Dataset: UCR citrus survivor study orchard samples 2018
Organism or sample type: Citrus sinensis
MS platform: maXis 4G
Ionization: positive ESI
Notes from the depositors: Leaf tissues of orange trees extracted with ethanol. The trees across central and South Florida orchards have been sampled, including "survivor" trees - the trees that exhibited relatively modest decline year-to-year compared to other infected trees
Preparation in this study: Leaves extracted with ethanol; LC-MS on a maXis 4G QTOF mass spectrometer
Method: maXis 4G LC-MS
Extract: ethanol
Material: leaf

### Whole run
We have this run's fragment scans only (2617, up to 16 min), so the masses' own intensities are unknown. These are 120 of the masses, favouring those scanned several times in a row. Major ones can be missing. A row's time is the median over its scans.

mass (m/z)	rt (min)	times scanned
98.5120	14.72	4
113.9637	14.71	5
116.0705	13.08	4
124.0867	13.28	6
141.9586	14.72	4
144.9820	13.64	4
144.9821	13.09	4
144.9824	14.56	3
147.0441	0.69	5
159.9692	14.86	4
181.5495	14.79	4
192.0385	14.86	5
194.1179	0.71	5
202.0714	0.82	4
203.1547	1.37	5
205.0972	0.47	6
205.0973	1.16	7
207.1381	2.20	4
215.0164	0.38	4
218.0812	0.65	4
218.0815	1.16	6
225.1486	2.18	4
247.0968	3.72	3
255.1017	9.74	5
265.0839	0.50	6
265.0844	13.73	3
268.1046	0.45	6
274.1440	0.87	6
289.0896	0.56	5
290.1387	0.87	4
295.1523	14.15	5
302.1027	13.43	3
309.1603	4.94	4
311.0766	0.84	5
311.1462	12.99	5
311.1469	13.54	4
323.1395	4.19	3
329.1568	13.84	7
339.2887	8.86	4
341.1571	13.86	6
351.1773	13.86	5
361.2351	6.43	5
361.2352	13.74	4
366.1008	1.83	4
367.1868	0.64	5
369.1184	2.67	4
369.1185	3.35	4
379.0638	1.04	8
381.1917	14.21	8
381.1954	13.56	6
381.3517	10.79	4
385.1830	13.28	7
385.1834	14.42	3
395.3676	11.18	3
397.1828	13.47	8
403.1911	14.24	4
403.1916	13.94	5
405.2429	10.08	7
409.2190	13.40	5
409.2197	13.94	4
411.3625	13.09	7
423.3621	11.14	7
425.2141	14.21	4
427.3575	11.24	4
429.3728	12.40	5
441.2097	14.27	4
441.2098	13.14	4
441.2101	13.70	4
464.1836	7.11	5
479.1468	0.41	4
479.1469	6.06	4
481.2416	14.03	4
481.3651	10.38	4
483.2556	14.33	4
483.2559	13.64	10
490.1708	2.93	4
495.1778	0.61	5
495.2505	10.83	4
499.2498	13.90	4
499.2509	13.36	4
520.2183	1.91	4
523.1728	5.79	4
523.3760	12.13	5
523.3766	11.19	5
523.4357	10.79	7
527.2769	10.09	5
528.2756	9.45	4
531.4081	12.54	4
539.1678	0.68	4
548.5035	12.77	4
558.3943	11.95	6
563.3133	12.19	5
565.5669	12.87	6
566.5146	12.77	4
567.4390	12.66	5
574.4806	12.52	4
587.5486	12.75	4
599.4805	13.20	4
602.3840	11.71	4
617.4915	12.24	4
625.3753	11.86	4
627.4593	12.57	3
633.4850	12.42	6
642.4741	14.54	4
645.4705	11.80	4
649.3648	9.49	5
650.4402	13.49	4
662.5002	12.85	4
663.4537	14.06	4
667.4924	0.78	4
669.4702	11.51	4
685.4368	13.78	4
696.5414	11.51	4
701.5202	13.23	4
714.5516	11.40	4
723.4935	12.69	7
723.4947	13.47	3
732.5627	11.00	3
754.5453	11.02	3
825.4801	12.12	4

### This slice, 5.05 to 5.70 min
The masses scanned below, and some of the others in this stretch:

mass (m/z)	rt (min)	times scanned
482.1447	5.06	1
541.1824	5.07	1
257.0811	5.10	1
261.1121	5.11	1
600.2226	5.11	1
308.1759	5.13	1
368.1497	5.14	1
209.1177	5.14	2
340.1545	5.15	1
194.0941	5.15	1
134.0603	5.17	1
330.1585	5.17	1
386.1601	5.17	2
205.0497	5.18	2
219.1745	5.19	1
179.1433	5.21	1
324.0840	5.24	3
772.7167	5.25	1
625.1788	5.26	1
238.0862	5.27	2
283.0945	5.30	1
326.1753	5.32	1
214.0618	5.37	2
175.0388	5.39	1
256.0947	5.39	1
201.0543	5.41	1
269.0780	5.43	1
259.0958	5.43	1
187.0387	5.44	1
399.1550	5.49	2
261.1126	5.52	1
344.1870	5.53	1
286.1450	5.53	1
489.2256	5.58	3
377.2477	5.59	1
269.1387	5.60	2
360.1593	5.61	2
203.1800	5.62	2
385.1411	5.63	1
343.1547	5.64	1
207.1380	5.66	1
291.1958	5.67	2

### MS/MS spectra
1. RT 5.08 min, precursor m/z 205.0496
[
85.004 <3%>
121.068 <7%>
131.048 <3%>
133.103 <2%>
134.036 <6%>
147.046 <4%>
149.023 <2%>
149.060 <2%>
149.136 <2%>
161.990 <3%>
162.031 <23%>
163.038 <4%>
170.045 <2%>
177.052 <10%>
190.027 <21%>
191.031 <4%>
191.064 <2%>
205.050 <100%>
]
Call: Ion formula C11H9O4+; adduct and structure open. A better scan would help confirm this.

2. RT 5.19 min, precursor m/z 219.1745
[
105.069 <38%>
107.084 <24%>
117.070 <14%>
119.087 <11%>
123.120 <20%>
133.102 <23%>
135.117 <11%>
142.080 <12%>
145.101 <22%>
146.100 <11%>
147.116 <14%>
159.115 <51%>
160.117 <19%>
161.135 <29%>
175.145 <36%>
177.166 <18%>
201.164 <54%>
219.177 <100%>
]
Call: Losses from the precursor: H2O to 201.164. Low-mass fragments fit 145.101 C11H13+, 135.117 C10H15+, 117.070 C9H9+.

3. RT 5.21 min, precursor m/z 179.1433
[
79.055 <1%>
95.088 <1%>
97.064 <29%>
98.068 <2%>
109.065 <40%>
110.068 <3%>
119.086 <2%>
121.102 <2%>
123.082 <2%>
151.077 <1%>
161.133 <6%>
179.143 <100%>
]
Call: C12H19O+; most likely C12H18O as [M+H]+. No structure assigned. Estimated probability 0.97.
Possible structures for C12H18O [M+H]+ (probability): 4a,5-dimethyl-3,4,5,6,7,8-hexahydronaphthalen-2-one, CC1CCCC2=CC(=O)CCC21C, p=14%; CC12CCCCCC1=CC(=O)CC2, p=10%; 1-ethyl-7a-methyl-2,3,6,7-tetrahydro-1H-inden-5-one, CCC1CCC2=CC(=O)CCC21C, p=3%; CC1CCC2=CC(=O)CCC2(C)C1 (in silico), p=3%; something else, p=70%
Peaks: 179.143 C12H19O+ (precursor); 161.133 C12H17+ (H2O lost); 121.102 C9H13+ (C3H6O lost); 119.086 C9H11+ (C3H8O lost); 109.065 C7H9O+ (C5H10 lost); 97.064 C6H9O+ (C6H10 lost)

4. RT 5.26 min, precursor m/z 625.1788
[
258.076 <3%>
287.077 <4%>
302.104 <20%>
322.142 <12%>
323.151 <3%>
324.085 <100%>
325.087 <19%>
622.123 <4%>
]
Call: Ion formula C32H30N2NaO10+; adduct and structure open. Estimated probability 0.98.

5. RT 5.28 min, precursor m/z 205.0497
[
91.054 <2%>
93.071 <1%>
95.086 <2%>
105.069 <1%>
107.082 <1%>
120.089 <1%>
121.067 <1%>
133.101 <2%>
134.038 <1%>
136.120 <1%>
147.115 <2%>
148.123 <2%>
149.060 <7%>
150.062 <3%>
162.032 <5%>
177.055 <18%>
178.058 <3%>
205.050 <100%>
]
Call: Ion formula C11H9O4+; adduct and structure open. Estimated probability 0.98.
Peaks: 205.050 C11H9O4+ (precursor); 177.055 C10H9O3+ (CO lost); 162.032 C9H6O3+•; 149.060 C9H9O2+ (C2O2 lost); 105.069 C8H9+ (C3O4 lost); 91.054 C7H7+ (C4H2O4 lost)

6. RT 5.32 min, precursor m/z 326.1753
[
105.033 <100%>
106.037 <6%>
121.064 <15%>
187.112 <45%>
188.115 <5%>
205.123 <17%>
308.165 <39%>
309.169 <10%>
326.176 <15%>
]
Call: C20H24NO3+; most likely C20H23NO3 as [M+H]+. No structure assigned. Estimated probability 0.94.
Peaks: 326.176 C20H24NO3+ (precursor); 308.165 C20H22NO2+ (H2O lost); 205.123 C13H17O2+ (C7H7NO lost); 187.112 C13H15O+ (C7H9NO2 lost); 121.064 C8H9O+; 105.033 C7H5O+

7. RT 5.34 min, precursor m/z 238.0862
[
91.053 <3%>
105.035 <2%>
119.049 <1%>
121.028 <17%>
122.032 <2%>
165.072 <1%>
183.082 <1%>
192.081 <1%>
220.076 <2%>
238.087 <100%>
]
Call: C15H12NO2+; most likely C15H11NO2 as [M+H]+. No structure assigned. Estimated probability 0.87.
Peaks: 238.087 C15H12NO2+ (precursor); 220.076 C15H10NO+ (H2O lost); 121.028 C7H5O2+ (C8H7N lost); 119.049 C8H7O+ (C7H5NO lost); 91.053 C7H7+ (C8H5NO2 lost)

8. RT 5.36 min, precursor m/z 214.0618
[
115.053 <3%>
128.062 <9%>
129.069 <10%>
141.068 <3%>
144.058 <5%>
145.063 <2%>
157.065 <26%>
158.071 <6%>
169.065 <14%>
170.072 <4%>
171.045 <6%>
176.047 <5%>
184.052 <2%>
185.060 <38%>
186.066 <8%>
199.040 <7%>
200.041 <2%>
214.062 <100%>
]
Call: Losses from the precursor: CO2 to 170.072, C3H2O3 to 128.062. Low-mass fragments fit 115.053 C9H7+.

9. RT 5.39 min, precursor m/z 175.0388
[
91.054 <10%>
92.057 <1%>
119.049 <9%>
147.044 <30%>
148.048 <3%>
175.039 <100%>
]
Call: Ion formula C10H7O3+; adduct and structure open. Estimated probability 1.00.
Peaks: 175.039 C10H7O3+ (precursor); 147.044 C9H7O2+ (CO lost); 119.049 C8H7O+ (C2O2 lost); 91.054 C7H7+ (C3O3 lost)

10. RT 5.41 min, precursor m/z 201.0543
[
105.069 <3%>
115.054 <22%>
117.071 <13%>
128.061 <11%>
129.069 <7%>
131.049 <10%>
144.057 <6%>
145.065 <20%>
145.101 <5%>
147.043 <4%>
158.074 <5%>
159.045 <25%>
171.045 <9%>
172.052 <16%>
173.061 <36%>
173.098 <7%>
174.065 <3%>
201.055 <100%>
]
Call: Ion formula C12H9O3+; adduct and structure open. Estimated probability 0.92.
Peaks: 201.055 C12H9O3+ (precursor); 173.061 C11H9O2+ (CO lost); 172.052 C11H8O2+•; 171.045 C11H7O2+ (CH2O lost); 159.045 C10H7O2+ (C2H2O lost); 147.043 C9H7O2+ (C3H2O lost); 145.065 C10H9O+ (C2O2 lost); 144.057 C10H8O+•; 131.049 C9H7O+ (C3H2O2 lost); 129.069 C10H9+ (C2O3 lost); 128.061 C10H8+•; 117.071 C9H9+ (C3O3 lost); 115.054 C9H7+ (C3H2O3 lost)

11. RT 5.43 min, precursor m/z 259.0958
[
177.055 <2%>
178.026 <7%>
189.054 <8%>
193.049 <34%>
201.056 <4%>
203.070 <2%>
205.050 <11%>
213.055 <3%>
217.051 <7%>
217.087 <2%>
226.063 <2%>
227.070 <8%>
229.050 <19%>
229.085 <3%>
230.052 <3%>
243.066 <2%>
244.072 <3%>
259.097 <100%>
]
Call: Ion formula C15H15O4+; adduct and structure open. Estimated probability 1.00.
Peaks: 259.097 C15H15O4+ (precursor); 243.066 C14H11O4+ (CH4 lost); 229.085 C14H13O3+ (CH2O lost); 229.050 C13H9O4+ (C2H6 lost); 227.070 C14H11O3+ (CH4O lost); 217.087 C13H13O3+ (C2H2O lost); 217.051 C12H9O4+ (C3H6 lost); 213.055 C13H9O3+ (C2H6O lost); 205.050 C11H9O4+ (C4H6 lost); 203.070 C12H11O3+ (C3H4O lost); 193.049 C10H9O4+ (C5H6 lost); 189.054 C11H9O3+ (C4H6O lost); 178.026 C9H6O4+•; 177.055 C10H9O3+ (C5H6O lost)

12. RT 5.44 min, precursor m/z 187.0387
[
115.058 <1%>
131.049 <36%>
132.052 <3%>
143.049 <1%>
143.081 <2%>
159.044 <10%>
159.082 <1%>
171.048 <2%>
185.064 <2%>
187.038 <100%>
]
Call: [M+H]+ of C11H6O3; a weak lead is angelicin, O=c1ccc2ccc3occc3c2o1 or something close to it. A better scan would help confirm this. Estimated probability 0.54.
Possible structures for C11H6O3 [M+H]+ (probability): O=c1cc2ccoc3ccoc(c1)c23, p=4%; angelicin, O=c1ccc2ccc3occc3c2o1, p=4%; furo[2,3-g]chromen-6-one, O=c1ccc2cc3occc3cc2o1, p=3%; Psoralen, O=c1ccc2cc3ccoc3cc2o1, p=3%; Bakuchicin, O=c1ccc2c(ccc3ccoc32)o1, p=3%; something else, p=83%
Peaks: 187.038 C11H7O3+ (precursor); 159.044 C10H7O2+ (CO lost); 131.049 C9H7O+ (C2O2 lost)

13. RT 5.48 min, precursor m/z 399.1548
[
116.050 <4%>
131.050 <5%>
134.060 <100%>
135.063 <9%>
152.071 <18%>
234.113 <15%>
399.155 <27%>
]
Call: Best ion formula, uncertain: C21H23N2O6+. Estimated probability 0.70.
Peaks: 399.155 C21H23N2O6+ (precursor); 234.113 C13H16NO3+ (C8H7NO3 lost); 152.071 C8H10NO2+; 134.060 C8H8NO+; 131.050 C9H7O+

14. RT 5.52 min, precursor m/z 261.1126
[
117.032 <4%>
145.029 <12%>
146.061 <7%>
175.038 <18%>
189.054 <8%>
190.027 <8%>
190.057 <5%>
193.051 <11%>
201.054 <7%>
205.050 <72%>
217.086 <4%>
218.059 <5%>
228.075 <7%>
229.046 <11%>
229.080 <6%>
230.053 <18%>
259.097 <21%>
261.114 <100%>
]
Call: C15H17O4+; most likely C15H16O4 as [M+H]+. No structure assigned. Estimated probability 0.95.
Possible structures for C15H16O4 [M+H]+ (probability): 5-hydroxy-7-methoxy-6-(3-methylbut-2-enyl)chromen-2-one, COc1cc2oc(=O)ccc2c(O)c1CC=C(C)C, p=11%; something else, p=89%
Peaks: 261.114 C15H17O4+ (precursor); 217.086 C13H13O3+ (C2H4O lost); 205.050 C11H9O4+ (C4H8 lost); 201.054 C12H9O3+ (C3H8O lost); 193.051 C10H9O4+ (C5H8 lost); 190.027 C10H6O4+•; 189.054 C11H9O3+ (C4H8O lost); 175.038 C10H7O3+ (C5H10O lost); 145.029 C9H5O2+ (C6H12O2 lost)

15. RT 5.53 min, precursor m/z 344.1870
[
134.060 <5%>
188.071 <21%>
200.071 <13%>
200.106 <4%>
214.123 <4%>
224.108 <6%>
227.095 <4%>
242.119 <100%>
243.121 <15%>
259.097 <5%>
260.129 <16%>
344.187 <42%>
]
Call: Ion formula C20H26NO4+; adduct and structure open. Estimated probability 1.00.
Peaks: 344.187 C20H26NO4+ (precursor); 260.129 C15H18NO3+ (C5H8O lost); 259.097 C15H15O4+ (C5H11N lost); 242.119 C15H16NO2+ (C5H10O2 lost); 224.108 C15H14NO+ (C5H12O3 lost); 200.071 C12H10NO2+ (C8H16O2 lost); 188.071 C11H10NO2+ (C9H16O2 lost); 134.060 C8H8NO+

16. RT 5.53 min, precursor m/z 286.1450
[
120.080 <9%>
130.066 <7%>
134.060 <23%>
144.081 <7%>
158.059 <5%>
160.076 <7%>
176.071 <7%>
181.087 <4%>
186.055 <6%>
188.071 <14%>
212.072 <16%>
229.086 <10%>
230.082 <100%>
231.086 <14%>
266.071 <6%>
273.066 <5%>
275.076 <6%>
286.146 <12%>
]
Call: C17H20NO3+; most likely C17H19NO3 as [M+H]+. No structure assigned. Estimated probability 0.89.
Peaks: 286.146 C17H20NO3+ (precursor); 230.082 C13H12NO3+ (C4H8 lost); 229.086 C14H13O3+ (C3H7N lost); 188.071 C11H10NO2+ (C6H10O lost); 186.055 C11H8NO2+ (C6H12O lost); 176.071 C10H10NO2+ (C7H10O lost); 160.076 C10H10NO+ (C7H10O2 lost); 158.059 C10H8NO+ (C7H12O2 lost); 144.081 C10H10N+ (C7H10O3 lost); 134.060 C8H8NO+ (C9H12O2 lost); 130.066 C9H8N+ (C8H12O3 lost)

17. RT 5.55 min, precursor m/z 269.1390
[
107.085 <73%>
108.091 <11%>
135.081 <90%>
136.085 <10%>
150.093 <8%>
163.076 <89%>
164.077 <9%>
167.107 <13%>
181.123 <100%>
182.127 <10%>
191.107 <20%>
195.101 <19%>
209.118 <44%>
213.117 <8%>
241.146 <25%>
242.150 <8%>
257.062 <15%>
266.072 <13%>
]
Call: Ion formula C14H21O5+; adduct and structure open. Estimated probability 1.00.
Peaks: 209.118 C12H17O3+ (C2H4O2 lost); 195.101 C11H15O3+ (C3H6O2 lost); 191.107 C12H15O2+ (C2H6O3 lost); 181.123 C11H17O2+ (C3H4O3 lost); 167.107 C10H15O2+ (C4H6O3 lost); 163.076 C10H11O2+ (C4H10O3 lost); 135.081 C9H11O+ (C5H10O4 lost); 107.085 C8H11+ (C6H10O5 lost)

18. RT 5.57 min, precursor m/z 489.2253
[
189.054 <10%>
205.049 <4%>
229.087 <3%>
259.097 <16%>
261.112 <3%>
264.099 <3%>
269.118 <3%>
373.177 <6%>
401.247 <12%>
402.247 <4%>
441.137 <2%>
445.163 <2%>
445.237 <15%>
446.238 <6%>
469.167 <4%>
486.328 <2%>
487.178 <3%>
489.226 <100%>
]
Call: C28H34NaO6+; most likely C28H34O6 as [M+Na]+. No structure assigned. Estimated probability 0.94.
Peaks: 489.226 C28H34NaO6+ (precursor); 445.237 C27H34NaO4+ (CO2 lost); 445.163 C25H26NaO6+ (C3H8 lost); 269.118 C17H17O3+; 264.099 C14H16O5+•; 261.112 C15H17O4+; 259.097 C15H15O4+; 229.087 C14H13O3+; 205.049 C11H9O4+; 189.054 C11H9O3+

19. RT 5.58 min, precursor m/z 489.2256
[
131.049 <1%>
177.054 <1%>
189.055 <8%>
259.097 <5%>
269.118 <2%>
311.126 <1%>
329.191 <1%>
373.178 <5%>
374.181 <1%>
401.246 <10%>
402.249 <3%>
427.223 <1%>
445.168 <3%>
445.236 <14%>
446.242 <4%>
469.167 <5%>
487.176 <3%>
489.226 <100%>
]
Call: C28H34NaO6+; most likely C28H34O6 as [M+Na]+. No structure assigned. Estimated probability 0.95.
Peaks: 489.226 C28H34NaO6+ (precursor); 445.236 C27H34NaO4+ (CO2 lost); 427.223 C27H32NaO3+ (CH2O3 lost); 269.118 C17H17O3+; 259.097 C15H15O4+; 189.055 C11H9O3+; 177.054 C10H9O3+; 131.049 C9H7O+

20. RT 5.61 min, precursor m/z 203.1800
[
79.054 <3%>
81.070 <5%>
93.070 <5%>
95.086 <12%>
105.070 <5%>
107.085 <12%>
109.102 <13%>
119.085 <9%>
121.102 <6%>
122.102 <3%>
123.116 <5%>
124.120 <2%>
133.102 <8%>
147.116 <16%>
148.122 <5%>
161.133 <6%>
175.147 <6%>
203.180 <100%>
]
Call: Ion formula C15H23+; adduct and structure open. Estimated probability 1.00.
Peaks: 203.180 C15H23+ (precursor); 175.147 C13H19+ (C2H4 lost); 161.133 C12H17+ (C3H6 lost); 147.116 C11H15+ (C4H8 lost); 133.102 C10H13+ (C5H10 lost); 123.116 C9H15+ (C6H8 lost); 121.102 C9H13+ (C6H10 lost); 119.085 C9H11+ (C6H12 lost); 109.102 C8H13+ (C7H10 lost); 107.085 C8H11+ (C7H12 lost); 105.070 C8H9+ (C7H14 lost); 95.086 C7H11+ (C8H12 lost); 93.070 C7H9+ (C8H14 lost); 81.070 C6H9+ (C9H14 lost); 79.054 C6H7+ (C9H16 lost)

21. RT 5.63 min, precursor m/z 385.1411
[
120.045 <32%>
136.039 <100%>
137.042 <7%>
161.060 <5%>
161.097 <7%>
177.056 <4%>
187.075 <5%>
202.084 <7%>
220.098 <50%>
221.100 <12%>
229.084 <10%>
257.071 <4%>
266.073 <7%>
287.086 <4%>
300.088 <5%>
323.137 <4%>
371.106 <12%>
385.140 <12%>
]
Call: Best ion formula, uncertain: C20H21N2O6+. Estimated probability 0.51.
Peaks: 385.140 C20H21N2O6+ (precursor); 300.088 C16H14NO5+ (C4H7NO lost); 220.098 C12H14NO3+ (C8H7NO3 lost); 187.075 C12H11O2+ (C8H10N2O4 lost); 161.097 C11H13O+; 161.060 C10H9O2+; 136.039 C7H6NO2+; 120.045 C7H6NO+

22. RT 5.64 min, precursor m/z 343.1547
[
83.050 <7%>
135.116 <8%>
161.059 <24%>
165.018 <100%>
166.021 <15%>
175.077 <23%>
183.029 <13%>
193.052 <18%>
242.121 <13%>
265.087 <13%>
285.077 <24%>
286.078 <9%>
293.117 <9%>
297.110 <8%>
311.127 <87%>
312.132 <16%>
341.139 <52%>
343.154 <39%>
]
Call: C20H23O5+; most likely C20H22O5 as [M+H]+. No structure assigned. Estimated probability 0.93.
Peaks: 343.154 C20H23O5+ (precursor); 311.127 C19H19O4+ (CH4O lost); 297.110 C18H17O4+ (C2H6O lost); 293.117 C19H17O3+; 285.077 C16H13O5+ (C4H10 lost); 265.087 C17H13O3+; 183.029 C8H7O5+ (C12H16 lost); 165.018 C8H5O4+ (C12H18O lost); 161.059 C10H9O2+ (C10H14O3 lost); 135.116 C10H15+

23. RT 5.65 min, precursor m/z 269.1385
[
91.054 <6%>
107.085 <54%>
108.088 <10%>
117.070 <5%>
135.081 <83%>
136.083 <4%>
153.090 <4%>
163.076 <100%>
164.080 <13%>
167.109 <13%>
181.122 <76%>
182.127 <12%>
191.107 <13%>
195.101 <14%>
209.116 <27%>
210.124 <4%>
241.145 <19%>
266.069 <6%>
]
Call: Ion formula C14H21O5+; adduct and structure open. Estimated probability 1.00.
Peaks: 209.116 C12H17O3+ (C2H4O2 lost); 195.101 C11H15O3+ (C3H6O2 lost); 191.107 C12H15O2+ (C2H6O3 lost); 181.122 C11H17O2+ (C3H4O3 lost); 163.076 C10H11O2+ (C4H10O3 lost); 153.090 C9H13O2+ (C5H8O3 lost); 135.081 C9H11O+ (C5H10O4 lost); 117.070 C9H9+ (C5H12O5 lost); 107.085 C8H11+ (C6H10O5 lost); 91.054 C7H7+ (C7H14O5 lost)

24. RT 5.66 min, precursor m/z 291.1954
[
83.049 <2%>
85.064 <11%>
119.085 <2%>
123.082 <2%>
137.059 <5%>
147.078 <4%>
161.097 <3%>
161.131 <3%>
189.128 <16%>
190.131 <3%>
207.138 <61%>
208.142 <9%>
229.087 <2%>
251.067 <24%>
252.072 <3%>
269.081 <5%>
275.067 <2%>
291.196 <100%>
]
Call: Best ion formula, uncertain: C18H27O3+. Estimated probability 0.72.
Peaks: 291.196 C18H27O3+ (precursor); 207.138 C13H19O2+ (C5H8O lost); 189.128 C13H17O+ (C5H10O2 lost); 161.131 C12H17+ (C6H10O3 lost); 161.097 C11H13O+ (C7H14O2 lost); 137.059 C8H9O2+ (C10H18O lost); 85.064 C5H9O+

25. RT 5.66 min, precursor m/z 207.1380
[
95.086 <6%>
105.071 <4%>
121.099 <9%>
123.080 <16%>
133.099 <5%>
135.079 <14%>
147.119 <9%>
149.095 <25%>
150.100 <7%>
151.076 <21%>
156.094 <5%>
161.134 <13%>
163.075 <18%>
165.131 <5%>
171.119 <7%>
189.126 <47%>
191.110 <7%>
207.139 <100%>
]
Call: Ion formula C13H19O2+; adduct and structure open. A better scan would help confirm this.

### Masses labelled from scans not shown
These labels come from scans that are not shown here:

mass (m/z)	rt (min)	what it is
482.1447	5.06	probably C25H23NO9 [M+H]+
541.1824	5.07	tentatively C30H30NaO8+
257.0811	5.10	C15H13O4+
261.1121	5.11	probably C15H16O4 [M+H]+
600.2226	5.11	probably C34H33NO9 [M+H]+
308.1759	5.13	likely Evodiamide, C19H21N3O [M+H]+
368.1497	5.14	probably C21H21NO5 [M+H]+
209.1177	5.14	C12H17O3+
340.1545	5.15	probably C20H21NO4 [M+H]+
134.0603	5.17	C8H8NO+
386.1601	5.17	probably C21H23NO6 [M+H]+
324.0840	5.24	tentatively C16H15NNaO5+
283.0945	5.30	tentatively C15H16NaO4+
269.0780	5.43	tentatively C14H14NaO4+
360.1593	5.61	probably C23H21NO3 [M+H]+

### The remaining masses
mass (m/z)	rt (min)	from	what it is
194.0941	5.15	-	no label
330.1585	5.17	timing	probably [M+Na]+ of the molecule that gives 308.1759 (likely Evodiamide)
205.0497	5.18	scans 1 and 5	probably C11H9O4+
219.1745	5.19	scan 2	no label
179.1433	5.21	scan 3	probably C12H18O [M+H]+
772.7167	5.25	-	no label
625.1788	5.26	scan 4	C32H30N2NaO10+
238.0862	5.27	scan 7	probably C15H11NO2 [M+H]+
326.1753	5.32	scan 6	probably C20H23NO3 [M+H]+
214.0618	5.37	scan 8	no label
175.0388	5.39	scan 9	C10H7O3+
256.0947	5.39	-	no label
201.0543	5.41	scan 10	C12H9O3+
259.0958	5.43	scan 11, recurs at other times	C15H15O4+ (perhaps background, or a peak's tail)
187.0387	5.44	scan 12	tentatively angelicin or an isomer, C11H6O3 [M+H]+
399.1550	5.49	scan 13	tentatively C21H23N2O6+
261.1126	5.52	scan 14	probably C15H16O4 [M+H]+
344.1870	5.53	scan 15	C20H26NO4+
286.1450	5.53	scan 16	probably C17H19NO3 [M+H]+
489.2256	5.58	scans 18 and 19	probably C28H34O6 [M+Na]+
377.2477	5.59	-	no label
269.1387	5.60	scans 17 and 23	C14H21O5+
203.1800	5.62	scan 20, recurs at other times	C15H23+ (perhaps background, or a peak's tail)
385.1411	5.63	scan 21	tentatively C20H21N2O6+
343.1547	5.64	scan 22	probably C20H22O5 [M+H]+
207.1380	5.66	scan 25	probably C13H19O2+
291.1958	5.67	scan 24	tentatively C18H27O3+

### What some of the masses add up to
- At 5.13 min, 2 masses probably come from one molecule, likely Evodiamide (C19H21N3O): 308.1759 [M+H]+ and 330.1585 [M+Na]+.